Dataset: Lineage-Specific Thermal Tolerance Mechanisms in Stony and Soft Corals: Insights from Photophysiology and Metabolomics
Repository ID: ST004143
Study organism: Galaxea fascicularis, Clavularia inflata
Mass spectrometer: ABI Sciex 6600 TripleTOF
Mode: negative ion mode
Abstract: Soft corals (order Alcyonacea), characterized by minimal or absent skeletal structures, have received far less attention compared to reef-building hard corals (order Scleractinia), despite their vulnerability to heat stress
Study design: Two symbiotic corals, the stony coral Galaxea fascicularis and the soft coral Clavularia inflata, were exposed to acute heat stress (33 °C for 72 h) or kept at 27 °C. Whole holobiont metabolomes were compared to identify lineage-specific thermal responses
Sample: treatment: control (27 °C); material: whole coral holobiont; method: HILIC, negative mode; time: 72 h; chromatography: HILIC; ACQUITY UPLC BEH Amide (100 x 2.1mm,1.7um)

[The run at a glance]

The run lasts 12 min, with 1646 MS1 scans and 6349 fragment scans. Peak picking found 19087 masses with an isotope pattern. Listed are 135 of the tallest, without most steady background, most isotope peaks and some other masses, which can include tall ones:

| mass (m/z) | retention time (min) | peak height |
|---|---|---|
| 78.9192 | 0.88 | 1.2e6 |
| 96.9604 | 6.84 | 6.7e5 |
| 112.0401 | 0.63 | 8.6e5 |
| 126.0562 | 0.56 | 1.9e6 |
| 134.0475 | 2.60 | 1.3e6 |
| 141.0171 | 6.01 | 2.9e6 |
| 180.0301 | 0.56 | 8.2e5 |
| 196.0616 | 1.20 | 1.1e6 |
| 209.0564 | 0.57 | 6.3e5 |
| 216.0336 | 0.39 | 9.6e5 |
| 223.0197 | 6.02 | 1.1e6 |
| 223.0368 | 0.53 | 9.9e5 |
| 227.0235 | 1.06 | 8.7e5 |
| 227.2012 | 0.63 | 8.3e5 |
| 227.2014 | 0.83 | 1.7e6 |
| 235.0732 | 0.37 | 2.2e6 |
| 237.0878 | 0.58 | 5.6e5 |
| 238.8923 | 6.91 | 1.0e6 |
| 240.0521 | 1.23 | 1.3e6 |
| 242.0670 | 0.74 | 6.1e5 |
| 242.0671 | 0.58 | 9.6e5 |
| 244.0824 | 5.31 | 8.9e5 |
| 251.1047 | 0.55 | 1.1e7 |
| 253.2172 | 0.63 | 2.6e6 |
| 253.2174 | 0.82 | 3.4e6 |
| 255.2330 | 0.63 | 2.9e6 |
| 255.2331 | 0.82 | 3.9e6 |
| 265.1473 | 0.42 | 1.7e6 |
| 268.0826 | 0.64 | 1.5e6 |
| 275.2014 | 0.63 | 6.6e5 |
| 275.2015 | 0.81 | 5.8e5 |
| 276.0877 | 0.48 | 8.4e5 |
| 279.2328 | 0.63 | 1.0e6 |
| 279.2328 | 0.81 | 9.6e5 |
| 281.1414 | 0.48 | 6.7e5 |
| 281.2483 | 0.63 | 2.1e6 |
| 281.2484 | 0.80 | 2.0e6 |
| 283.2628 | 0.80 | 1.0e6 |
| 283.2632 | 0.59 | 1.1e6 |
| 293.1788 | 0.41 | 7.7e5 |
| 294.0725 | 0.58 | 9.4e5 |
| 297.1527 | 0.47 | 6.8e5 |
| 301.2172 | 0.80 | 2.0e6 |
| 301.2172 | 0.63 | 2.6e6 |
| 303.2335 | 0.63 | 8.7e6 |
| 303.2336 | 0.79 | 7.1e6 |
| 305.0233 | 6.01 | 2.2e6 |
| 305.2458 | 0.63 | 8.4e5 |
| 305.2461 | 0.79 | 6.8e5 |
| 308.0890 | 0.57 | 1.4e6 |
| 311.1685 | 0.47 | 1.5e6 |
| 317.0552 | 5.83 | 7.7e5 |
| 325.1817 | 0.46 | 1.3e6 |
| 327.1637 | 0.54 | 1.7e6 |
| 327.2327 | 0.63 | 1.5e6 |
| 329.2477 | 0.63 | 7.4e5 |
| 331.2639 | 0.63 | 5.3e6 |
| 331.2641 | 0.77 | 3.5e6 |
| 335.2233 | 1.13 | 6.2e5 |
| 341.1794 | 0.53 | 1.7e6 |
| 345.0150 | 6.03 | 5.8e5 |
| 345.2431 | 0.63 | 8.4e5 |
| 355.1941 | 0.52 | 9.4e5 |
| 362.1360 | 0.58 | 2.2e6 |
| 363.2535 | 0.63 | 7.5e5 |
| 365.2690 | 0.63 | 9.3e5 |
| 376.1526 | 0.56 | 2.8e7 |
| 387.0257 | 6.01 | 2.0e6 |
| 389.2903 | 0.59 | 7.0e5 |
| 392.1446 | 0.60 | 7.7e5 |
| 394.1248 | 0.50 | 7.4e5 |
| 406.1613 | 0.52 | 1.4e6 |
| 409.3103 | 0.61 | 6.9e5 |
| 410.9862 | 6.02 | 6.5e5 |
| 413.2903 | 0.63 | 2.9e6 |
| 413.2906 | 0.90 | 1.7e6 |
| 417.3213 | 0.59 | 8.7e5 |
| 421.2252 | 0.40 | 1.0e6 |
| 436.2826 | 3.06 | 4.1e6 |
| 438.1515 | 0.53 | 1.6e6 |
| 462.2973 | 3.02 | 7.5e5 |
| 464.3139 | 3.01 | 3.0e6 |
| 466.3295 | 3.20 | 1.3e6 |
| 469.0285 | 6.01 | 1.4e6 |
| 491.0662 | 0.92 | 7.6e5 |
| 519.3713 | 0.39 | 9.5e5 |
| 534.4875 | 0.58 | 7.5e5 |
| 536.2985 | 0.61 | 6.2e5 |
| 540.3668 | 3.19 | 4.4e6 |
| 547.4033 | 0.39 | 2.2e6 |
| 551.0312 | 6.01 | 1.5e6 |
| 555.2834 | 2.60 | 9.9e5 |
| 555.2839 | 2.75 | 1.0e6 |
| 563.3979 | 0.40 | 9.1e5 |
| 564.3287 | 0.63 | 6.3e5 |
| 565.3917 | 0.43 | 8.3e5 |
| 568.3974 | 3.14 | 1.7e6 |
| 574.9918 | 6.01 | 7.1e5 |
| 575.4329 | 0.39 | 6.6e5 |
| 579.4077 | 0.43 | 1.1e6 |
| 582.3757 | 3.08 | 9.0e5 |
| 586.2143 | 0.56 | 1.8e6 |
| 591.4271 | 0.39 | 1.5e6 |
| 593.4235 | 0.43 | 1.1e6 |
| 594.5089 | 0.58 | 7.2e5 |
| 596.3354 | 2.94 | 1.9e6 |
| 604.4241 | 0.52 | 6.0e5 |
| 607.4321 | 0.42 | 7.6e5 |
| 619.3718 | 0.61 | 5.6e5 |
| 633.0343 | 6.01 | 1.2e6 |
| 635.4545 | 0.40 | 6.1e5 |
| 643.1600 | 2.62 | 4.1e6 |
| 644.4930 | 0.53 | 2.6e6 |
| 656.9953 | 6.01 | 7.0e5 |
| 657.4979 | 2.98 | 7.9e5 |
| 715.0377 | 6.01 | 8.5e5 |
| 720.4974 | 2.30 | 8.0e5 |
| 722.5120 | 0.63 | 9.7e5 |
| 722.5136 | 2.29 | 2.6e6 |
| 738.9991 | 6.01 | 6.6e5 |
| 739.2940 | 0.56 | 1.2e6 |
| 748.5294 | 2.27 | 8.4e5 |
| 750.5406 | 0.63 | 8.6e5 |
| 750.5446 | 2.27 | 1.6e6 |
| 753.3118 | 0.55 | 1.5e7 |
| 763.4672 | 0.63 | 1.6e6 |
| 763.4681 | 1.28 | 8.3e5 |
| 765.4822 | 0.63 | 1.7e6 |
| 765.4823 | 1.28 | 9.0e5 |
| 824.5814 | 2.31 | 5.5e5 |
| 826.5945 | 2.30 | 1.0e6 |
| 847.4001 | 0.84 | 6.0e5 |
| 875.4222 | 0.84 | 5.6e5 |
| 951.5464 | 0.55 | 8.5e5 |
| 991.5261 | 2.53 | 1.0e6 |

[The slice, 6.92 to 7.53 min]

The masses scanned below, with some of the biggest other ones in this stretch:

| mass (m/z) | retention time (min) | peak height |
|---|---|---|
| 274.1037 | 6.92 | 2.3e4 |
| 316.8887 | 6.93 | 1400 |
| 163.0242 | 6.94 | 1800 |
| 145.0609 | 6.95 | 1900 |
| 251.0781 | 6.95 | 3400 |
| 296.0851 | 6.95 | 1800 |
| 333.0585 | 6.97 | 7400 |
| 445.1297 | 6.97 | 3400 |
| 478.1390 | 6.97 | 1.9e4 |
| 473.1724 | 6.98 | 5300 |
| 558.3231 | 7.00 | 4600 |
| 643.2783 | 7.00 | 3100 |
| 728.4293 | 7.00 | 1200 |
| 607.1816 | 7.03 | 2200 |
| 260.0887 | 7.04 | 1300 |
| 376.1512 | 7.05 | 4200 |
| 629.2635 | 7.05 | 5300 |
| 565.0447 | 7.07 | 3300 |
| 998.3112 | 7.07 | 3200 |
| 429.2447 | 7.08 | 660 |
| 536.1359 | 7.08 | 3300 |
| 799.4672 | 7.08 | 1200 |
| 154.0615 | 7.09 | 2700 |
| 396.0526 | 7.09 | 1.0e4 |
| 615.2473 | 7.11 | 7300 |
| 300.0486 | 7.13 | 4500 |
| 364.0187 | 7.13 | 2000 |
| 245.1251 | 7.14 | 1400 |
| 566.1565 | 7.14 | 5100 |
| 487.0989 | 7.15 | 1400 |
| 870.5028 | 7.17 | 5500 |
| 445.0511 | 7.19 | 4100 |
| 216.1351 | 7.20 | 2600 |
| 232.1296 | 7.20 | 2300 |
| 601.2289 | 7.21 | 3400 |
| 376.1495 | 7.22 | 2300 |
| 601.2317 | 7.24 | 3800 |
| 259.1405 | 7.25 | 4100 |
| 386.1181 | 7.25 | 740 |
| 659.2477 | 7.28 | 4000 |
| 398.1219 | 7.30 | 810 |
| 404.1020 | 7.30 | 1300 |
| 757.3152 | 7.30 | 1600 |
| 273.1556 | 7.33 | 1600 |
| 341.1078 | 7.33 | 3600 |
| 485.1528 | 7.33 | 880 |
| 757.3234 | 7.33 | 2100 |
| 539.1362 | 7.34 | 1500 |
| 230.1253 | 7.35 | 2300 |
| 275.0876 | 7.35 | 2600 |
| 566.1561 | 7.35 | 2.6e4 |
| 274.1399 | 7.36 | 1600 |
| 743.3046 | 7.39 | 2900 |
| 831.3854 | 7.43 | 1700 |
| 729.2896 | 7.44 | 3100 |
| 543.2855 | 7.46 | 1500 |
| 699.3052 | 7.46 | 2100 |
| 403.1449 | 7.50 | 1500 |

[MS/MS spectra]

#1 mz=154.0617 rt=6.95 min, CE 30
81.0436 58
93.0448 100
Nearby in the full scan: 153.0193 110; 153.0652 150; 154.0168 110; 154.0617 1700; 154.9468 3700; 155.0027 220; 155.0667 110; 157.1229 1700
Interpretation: Ion C6H8N3O2-, likely [M-H]- of C6H9N3O2; structure open. This scan alone may not settle the call. Confidence 0.85.
Annotated peaks: 93.0448 C5H5N2- (loss of CH3NO2)
Chance of each structure for C6H9N3O2 [M-H]-: histidine, NC(Cc1c[nH]cn1)C(=O)O, p=0.25; 3-Imidazolyl-alanine, NC(Cc1ncc[nH]1)C(=O)O, p=0.03; other, p=0.72

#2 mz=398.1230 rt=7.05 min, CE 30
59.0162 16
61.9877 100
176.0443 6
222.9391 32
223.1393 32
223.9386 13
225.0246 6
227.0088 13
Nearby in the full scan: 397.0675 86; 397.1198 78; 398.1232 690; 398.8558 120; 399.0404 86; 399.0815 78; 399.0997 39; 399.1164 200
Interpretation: Best ion formula, uncertain: C21H20NO7-. This scan alone may not settle the call. Confidence 0.70.

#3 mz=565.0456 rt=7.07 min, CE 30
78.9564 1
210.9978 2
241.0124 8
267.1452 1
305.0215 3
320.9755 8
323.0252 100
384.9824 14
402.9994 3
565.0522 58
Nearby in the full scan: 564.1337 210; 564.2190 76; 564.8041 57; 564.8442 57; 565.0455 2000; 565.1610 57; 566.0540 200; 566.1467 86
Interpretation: C15H24N2O17P2, seen as [M-H]-. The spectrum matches Uridine diphosphate glucose, O=c1nc(O)ccn1C1OC(COP(=O)(O)OP(=O)(O)OC2OC(CO)C(O)C(O)C2O)C(O)C1O (MSI level 2). Isomers are not excluded. Belongs to Nucleosides, nucleotides, and analogues / Pyrimidine nucleotides.
Annotated peaks: 384.9824 C9H11N2O11P2-; 565.0522 precursor

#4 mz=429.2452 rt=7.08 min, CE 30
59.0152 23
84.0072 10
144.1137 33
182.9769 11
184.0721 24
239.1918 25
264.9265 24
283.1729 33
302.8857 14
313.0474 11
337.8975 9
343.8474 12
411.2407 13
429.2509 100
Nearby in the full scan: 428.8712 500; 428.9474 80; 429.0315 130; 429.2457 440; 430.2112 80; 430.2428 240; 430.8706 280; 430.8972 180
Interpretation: Fragments with one fitting formula: 59.0152 C2H3O2-. The spectrum may be mixed.

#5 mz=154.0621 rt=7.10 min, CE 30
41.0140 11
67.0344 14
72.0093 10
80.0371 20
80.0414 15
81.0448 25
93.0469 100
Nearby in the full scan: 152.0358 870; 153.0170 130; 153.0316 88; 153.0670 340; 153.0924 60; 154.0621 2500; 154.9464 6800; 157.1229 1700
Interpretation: Ion C6H8N3O2-, likely [M-H]- of C6H9N3O2; structure open. Confidence 0.89.
Annotated peaks: 72.0093 C2H2NO2- (loss of C4H6N2); 81.0448 C4H5N2- (loss of C2H3NO2); 93.0469 C5H5N2- (loss of CH3NO2)
Chance of each structure for C6H9N3O2 [M-H]-: histidine, NC(Cc1c[nH]cn1)C(=O)O, p=0.15; 3-Imidazolyl-alanine, NC(Cc1ncc[nH]1)C(=O)O, p=0.03; other, p=0.82

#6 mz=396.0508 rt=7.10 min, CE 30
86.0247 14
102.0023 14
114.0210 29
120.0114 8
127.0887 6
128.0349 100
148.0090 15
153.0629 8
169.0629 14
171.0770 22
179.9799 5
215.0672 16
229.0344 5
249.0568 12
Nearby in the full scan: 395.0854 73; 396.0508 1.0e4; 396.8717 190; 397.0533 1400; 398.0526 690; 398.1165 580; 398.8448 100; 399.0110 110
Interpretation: Ion C12H18N3O8S2-, likely [M-H]- of C12H19N3O8S2; structure open. Confidence 1.00. Likely class: Carboxylic acids and derivatives.
Annotated peaks: 86.0247 C3H4NO2-; 102.0023 C3H4NOS-; 114.0210 C4H4NO3-; 120.0114 C3H6NO2S-; 127.0887 C6H11N2O-; 128.0349 C5H6NO3-; 169.0629 C7H9N2O3-; 171.0770 C7H11N2O3-
Chance of each structure for C12H19N3O8S2 [M-H]-: NC(CCC(=O)NC(CSSCC(NC=O)C(=O)O)C(=O)O)C(=O)O (in silico), p=0.16; other, p=0.84

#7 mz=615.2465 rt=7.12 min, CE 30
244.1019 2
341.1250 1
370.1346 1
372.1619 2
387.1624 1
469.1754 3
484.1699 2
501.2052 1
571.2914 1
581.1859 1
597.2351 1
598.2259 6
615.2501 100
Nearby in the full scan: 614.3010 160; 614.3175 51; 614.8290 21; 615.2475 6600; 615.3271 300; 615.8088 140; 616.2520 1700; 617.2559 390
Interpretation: Precursor loses H2O to 597.2351. Candidate ion formulas, none certain: C38H35N2O6- 0.09.

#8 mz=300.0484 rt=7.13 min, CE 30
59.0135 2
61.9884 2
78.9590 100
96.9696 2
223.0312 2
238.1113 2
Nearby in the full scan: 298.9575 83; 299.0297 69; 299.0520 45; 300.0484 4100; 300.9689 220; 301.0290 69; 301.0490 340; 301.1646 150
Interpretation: [M-H]- of C8H16NO9P; probably N-Acetyl-glucosamine 1-phosphate, CC(=O)NC1C(OP(=O)(O)O)OC(CO)C(O)C1O or a near isomer. Confidence 0.79.
Annotated peaks: 78.9590 O3P-
Chance of each structure for C8H16NO9P [M-H]-: N-Acetyl-glucosamine 1-phosphate, CC(=O)NC1C(OP(=O)(O)O)OC(CO)C(O)C1O, p=0.21; CC(=O)C1(OP(=O)(O)O)OC(CO)C(O)C(O)C1N, p=0.04; CC(=O)NC1C(O)C(CO)OC(OP(=O)(O)O)C1O, p=0.03; other, p=0.72

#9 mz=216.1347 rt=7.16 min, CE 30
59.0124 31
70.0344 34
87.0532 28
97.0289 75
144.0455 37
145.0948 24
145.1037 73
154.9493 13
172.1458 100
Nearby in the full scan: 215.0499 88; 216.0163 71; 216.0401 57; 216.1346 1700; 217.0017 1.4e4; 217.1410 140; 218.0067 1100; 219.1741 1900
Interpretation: Ion C9H18N3O3-, likely [M-H]- of C9H19N3O3; structure open. Some main peaks are unassigned, so the spectrum may be mixed.

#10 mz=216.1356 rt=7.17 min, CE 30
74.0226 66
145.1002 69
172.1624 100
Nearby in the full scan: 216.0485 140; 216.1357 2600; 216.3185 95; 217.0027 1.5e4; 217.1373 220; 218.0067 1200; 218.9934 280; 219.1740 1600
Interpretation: The ion is C9H18N3O3-. This scan alone may not settle the call. Some main peaks are unassigned, so the spectrum may be mixed.

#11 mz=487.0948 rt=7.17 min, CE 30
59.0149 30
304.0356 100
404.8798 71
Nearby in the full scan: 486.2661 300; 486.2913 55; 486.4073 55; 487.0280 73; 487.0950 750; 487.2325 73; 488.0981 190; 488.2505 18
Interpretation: [M-H]- of C14H26N4O11P2; a weak lead is Citicoline, C[N+](C)(C)CCOP(=O)(O)OP(=O)([O-])OCC1OC(n2ccc(N)nc2=O)C(O)C1O or something close to it. Confidence 0.58. Likely class: Pyrimidine nucleotides. This scan alone may not settle the call.
Annotated peaks: 59.0149 C2H3O2-
Chance of each structure for C14H26N4O11P2 [M-H]-: Citicoline, C[N+](C)(C)CCOP(=O)(O)OP(=O)([O-])OCC1OC(n2ccc(N)nc2=O)C(O)C1O, p=0.41; other, p=0.59

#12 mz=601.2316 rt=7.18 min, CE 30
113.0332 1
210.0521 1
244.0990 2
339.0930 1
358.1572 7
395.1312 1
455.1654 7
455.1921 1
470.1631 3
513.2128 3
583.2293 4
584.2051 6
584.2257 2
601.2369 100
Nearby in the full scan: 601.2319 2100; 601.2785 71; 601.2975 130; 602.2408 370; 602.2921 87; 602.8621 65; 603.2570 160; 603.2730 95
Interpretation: Precursor loses NH3 to 584.2051. Candidate ion formulas, none certain: C32H36F3N2O4S- 0.31.

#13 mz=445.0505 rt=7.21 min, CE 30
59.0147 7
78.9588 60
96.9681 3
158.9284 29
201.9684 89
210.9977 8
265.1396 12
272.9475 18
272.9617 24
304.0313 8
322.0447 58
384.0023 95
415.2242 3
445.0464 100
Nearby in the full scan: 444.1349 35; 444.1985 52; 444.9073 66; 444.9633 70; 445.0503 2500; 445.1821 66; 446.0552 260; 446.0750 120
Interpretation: Neutral formula C11H20N4O11P2 ([M-H]-); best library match Cdp-ethanolamine, SMILES OC1C(O)C(COP(=O)(O)OP(=O)(O)OCCN)OC1n1ccc(N)nc1=O. Compound class: Nucleosides, nucleotides, and analogues > Pyrimidine nucleotides.
Annotated peaks: 78.9588 O3P- metaphosphate; 96.9681 H2O4P- dihydrogen phosphate; 201.9684 C2H6NO6P2-; 384.0023 C9H12N3O10P2- from *P(=O)(O)OP(=O)(O)OCC1OC(n2ccc(N)nc2=O)C(O)C1O

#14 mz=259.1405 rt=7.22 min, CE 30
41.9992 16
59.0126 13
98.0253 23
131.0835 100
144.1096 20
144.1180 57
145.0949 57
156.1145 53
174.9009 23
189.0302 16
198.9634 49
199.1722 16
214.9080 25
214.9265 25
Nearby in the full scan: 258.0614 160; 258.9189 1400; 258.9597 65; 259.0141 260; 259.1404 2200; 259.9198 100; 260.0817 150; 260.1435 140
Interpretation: Fragments with one fitting formula: 98.0253 C4H4NO2-, 59.0126 C2H3O2-.

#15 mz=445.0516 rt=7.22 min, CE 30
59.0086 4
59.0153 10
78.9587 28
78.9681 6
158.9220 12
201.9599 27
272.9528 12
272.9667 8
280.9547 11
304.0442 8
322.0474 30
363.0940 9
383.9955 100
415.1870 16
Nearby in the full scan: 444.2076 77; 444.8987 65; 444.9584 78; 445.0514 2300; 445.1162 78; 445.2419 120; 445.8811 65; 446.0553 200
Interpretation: The ion is C11H19N4O11P2-.

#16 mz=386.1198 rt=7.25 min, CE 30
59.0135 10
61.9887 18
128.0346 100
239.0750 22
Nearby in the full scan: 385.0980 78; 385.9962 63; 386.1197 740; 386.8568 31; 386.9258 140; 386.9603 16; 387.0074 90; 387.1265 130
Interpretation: Best ion formula, uncertain: C15H20N3O9-. This scan alone may not settle the call. Confidence 0.79.
Annotated peaks: 59.0135 C2H3O2-; 128.0346 C5H6NO3-

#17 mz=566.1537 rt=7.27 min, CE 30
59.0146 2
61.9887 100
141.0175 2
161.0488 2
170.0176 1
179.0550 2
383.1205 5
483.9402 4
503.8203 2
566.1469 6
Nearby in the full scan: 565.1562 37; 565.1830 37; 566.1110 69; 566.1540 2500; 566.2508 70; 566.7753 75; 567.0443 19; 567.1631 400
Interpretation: Candidate ion formulas, none certain: C25H28NO14- 0.24.

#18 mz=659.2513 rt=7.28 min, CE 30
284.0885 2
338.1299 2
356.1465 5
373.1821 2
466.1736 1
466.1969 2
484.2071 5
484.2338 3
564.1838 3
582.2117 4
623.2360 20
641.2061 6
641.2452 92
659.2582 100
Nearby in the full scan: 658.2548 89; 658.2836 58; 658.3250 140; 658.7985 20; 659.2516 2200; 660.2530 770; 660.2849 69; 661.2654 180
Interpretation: Ion C26H39N6O14-, likely [M-H]- of C26H40N6O14; structure open. Confidence 0.78.
Annotated peaks: 623.2360 C26H35N6O12- (loss of 2 H2O); 641.2452 C26H37N6O13- (loss of H2O); 659.2582 precursor

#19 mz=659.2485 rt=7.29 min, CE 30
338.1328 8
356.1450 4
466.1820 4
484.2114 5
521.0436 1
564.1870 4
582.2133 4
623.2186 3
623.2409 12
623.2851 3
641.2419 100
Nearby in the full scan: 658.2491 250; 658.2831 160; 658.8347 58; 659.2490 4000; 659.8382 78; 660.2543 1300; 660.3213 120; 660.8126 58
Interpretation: Ion C26H39N6O14-, likely [M-H]- of C26H40N6O14; structure open. Confidence 0.76.
Annotated peaks: 641.2419 C26H37N6O13- (loss of H2O)

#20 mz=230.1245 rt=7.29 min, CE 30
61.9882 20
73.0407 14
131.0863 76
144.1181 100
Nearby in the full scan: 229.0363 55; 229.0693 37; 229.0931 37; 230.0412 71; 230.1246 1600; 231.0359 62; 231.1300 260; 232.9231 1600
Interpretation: Best ion formula, uncertain: C8H16N5O3-. Some main peaks are unassigned, so the spectrum may be mixed.

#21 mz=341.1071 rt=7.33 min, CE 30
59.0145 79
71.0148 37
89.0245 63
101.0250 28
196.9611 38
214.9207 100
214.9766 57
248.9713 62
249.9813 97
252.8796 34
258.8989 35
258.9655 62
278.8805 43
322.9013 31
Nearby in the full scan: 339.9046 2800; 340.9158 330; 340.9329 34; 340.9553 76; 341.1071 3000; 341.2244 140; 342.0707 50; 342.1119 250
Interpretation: Best ion formula, uncertain: C12H21O11-. Some main peaks are unassigned, so the spectrum may be mixed.

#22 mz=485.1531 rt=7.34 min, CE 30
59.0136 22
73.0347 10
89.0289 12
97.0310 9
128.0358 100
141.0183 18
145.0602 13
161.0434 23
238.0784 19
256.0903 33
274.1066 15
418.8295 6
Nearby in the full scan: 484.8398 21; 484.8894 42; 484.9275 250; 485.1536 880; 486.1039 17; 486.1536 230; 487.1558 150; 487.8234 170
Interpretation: Fragments with one fitting formula: 145.0602 C5H9N2O3-, 59.0136 C2H3O2-.

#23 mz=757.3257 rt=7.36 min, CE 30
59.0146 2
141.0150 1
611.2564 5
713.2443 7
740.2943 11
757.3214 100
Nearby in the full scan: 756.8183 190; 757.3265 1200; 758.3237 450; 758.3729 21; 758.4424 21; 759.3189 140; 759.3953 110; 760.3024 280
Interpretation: Precursor loses NH3 to 740.2943. Fragments with one fitting formula: 59.0146 C2H3O2-.

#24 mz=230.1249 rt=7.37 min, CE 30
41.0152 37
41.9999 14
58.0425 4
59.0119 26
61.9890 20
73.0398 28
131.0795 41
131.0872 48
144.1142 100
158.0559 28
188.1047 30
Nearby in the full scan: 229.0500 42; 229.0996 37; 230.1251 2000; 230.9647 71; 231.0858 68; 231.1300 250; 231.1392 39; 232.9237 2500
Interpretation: The ion is C8H16N5O3-. Confidence 1.00. Likely class: Carboxylic acids and derivatives.
Annotated peaks: 41.9999 CNO-; 73.0398 C2H5N2O-; 144.1142 C6H14N3O- (loss of C2H2N2O2); 158.0559 C5H8N3O3- (loss of C3H8N2); 188.1047 C7H14N3O3- (loss of CH2N2)

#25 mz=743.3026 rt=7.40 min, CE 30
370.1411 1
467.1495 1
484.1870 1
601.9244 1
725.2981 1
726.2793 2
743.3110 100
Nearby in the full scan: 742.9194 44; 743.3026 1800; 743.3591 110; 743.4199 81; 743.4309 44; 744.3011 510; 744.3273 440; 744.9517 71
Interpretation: Precursor loses NH3 to 726.2793. Candidate ion formulas, none certain: C37H47N2O14- 0.09.

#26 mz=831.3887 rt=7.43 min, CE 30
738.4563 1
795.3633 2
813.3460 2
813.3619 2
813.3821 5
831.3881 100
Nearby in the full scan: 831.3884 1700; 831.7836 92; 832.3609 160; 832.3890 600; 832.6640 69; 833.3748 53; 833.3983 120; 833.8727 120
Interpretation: Precursor loses H2O to 813.3821, 2 H2O to 795.3633.

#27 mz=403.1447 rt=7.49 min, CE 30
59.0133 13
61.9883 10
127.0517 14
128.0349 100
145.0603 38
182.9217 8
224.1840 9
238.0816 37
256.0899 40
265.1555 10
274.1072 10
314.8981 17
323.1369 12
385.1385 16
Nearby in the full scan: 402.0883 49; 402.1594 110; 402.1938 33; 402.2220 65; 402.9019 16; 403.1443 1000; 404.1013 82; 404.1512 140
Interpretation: Best ion formula, uncertain: C15H23N4O9-. Confidence 0.65.
Annotated peaks: 59.0133 C2H3O2-; 127.0517 C5H7N2O2-; 128.0349 C5H6NO3-; 145.0603 C5H9N2O3-; 238.0816 C10H12N3O4-; 265.1555 C14H21N2O3-; 385.1385 C15H21N4O8- (loss of H2O)
Chance of each structure for C15H24N4O9 [M-H]-: Glu-Glu-Gln, NC(=O)CCC(NC(=O)C(CCC(=O)O)NC(=O)C(N)CCC(=O)O)C(=O)O, p=0.12; Gln-Glu-Glu, NC(=O)CCC(N)C(=O)NC(CCC(=O)O)C(=O)NC(CCC(=O)O)C(=O)O, p=0.09; Glu-Gln-Glu, NC(=O)CCC(NC(=O)C(N)CCC(=O)O)C(=O)NC(CCC(=O)O)C(=O)O, p=0.06; NC(=O)CCC(NC(=O)CCC(NC(=O)CCC(N)C(=O)O)C(=O)O)C(=O)O, p=0.06; NC(=O)C(CCC(=O)O)NC(=O)C(CCC(=O)O)NC(=O)C(N)CCC(=O)O (in silico), p=0.03; other, p=0.64

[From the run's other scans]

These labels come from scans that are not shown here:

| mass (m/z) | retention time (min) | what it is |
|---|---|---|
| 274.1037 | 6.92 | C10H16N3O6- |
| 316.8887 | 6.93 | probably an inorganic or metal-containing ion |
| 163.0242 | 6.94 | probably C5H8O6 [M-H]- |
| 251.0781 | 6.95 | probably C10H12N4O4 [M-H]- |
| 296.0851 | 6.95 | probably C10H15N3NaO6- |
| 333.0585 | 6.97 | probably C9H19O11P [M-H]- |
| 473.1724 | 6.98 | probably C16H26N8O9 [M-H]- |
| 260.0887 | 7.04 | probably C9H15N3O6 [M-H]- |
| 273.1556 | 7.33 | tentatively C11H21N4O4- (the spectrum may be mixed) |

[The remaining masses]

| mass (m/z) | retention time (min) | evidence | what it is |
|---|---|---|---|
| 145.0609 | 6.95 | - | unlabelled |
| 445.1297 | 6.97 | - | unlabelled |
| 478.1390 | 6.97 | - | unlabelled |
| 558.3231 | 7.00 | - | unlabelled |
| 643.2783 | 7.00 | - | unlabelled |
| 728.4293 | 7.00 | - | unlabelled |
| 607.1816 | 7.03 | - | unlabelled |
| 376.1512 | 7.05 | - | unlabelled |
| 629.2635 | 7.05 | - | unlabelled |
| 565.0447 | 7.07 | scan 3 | putatively Uridine diphosphate glucose or an isomer, C15H24N2O17P2 [M-H]- |
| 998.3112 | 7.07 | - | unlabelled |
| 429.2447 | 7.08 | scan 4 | unlabelled |
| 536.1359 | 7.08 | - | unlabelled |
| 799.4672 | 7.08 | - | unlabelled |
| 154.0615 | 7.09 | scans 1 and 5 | probably C6H9N3O2 [M-H]- |
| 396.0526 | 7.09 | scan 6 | probably C12H19N3O8S2 [M-H]- |
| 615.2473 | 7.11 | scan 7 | unlabelled |
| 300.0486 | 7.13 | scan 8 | likely N-Acetyl-glucosamine 1-phosphate or an isomer, C8H16NO9P [M-H]- |
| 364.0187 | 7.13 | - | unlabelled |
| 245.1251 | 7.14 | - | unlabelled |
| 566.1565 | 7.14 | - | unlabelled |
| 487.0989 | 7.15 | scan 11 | tentatively Citicoline or an isomer, C14H26N4O11P2 [M-H]- |
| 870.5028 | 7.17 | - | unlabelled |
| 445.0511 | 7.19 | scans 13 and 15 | putatively Cdp-ethanolamine, C11H20N4O11P2 [M-H]- |
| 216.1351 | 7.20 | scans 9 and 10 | probably C9H19N3O3 [M-H]- (the spectrum may be mixed) |
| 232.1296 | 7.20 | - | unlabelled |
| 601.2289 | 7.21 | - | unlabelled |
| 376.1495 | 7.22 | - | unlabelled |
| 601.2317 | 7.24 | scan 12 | unlabelled |
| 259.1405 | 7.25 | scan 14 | unlabelled |
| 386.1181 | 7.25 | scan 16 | tentatively C15H20N3O9- |
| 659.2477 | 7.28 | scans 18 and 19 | probably C26H40N6O14 [M-H]- |
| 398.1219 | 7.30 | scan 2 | tentatively C21H20NO7- |
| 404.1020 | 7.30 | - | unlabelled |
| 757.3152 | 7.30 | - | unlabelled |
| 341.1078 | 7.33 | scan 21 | tentatively C12H21O11- (the spectrum may be mixed) |
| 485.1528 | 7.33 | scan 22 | unlabelled |
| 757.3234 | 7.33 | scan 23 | unlabelled |
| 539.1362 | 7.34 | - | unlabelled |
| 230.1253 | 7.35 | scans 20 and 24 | tentatively C8H16N5O3- (the spectrum may be mixed) |
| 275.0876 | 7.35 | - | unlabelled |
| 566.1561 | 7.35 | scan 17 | unlabelled |
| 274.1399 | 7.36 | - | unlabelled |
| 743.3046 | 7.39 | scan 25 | unlabelled |
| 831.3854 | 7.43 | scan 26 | unlabelled |
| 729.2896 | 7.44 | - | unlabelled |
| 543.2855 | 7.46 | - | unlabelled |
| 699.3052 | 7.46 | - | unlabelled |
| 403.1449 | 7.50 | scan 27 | tentatively C15H23N4O9- |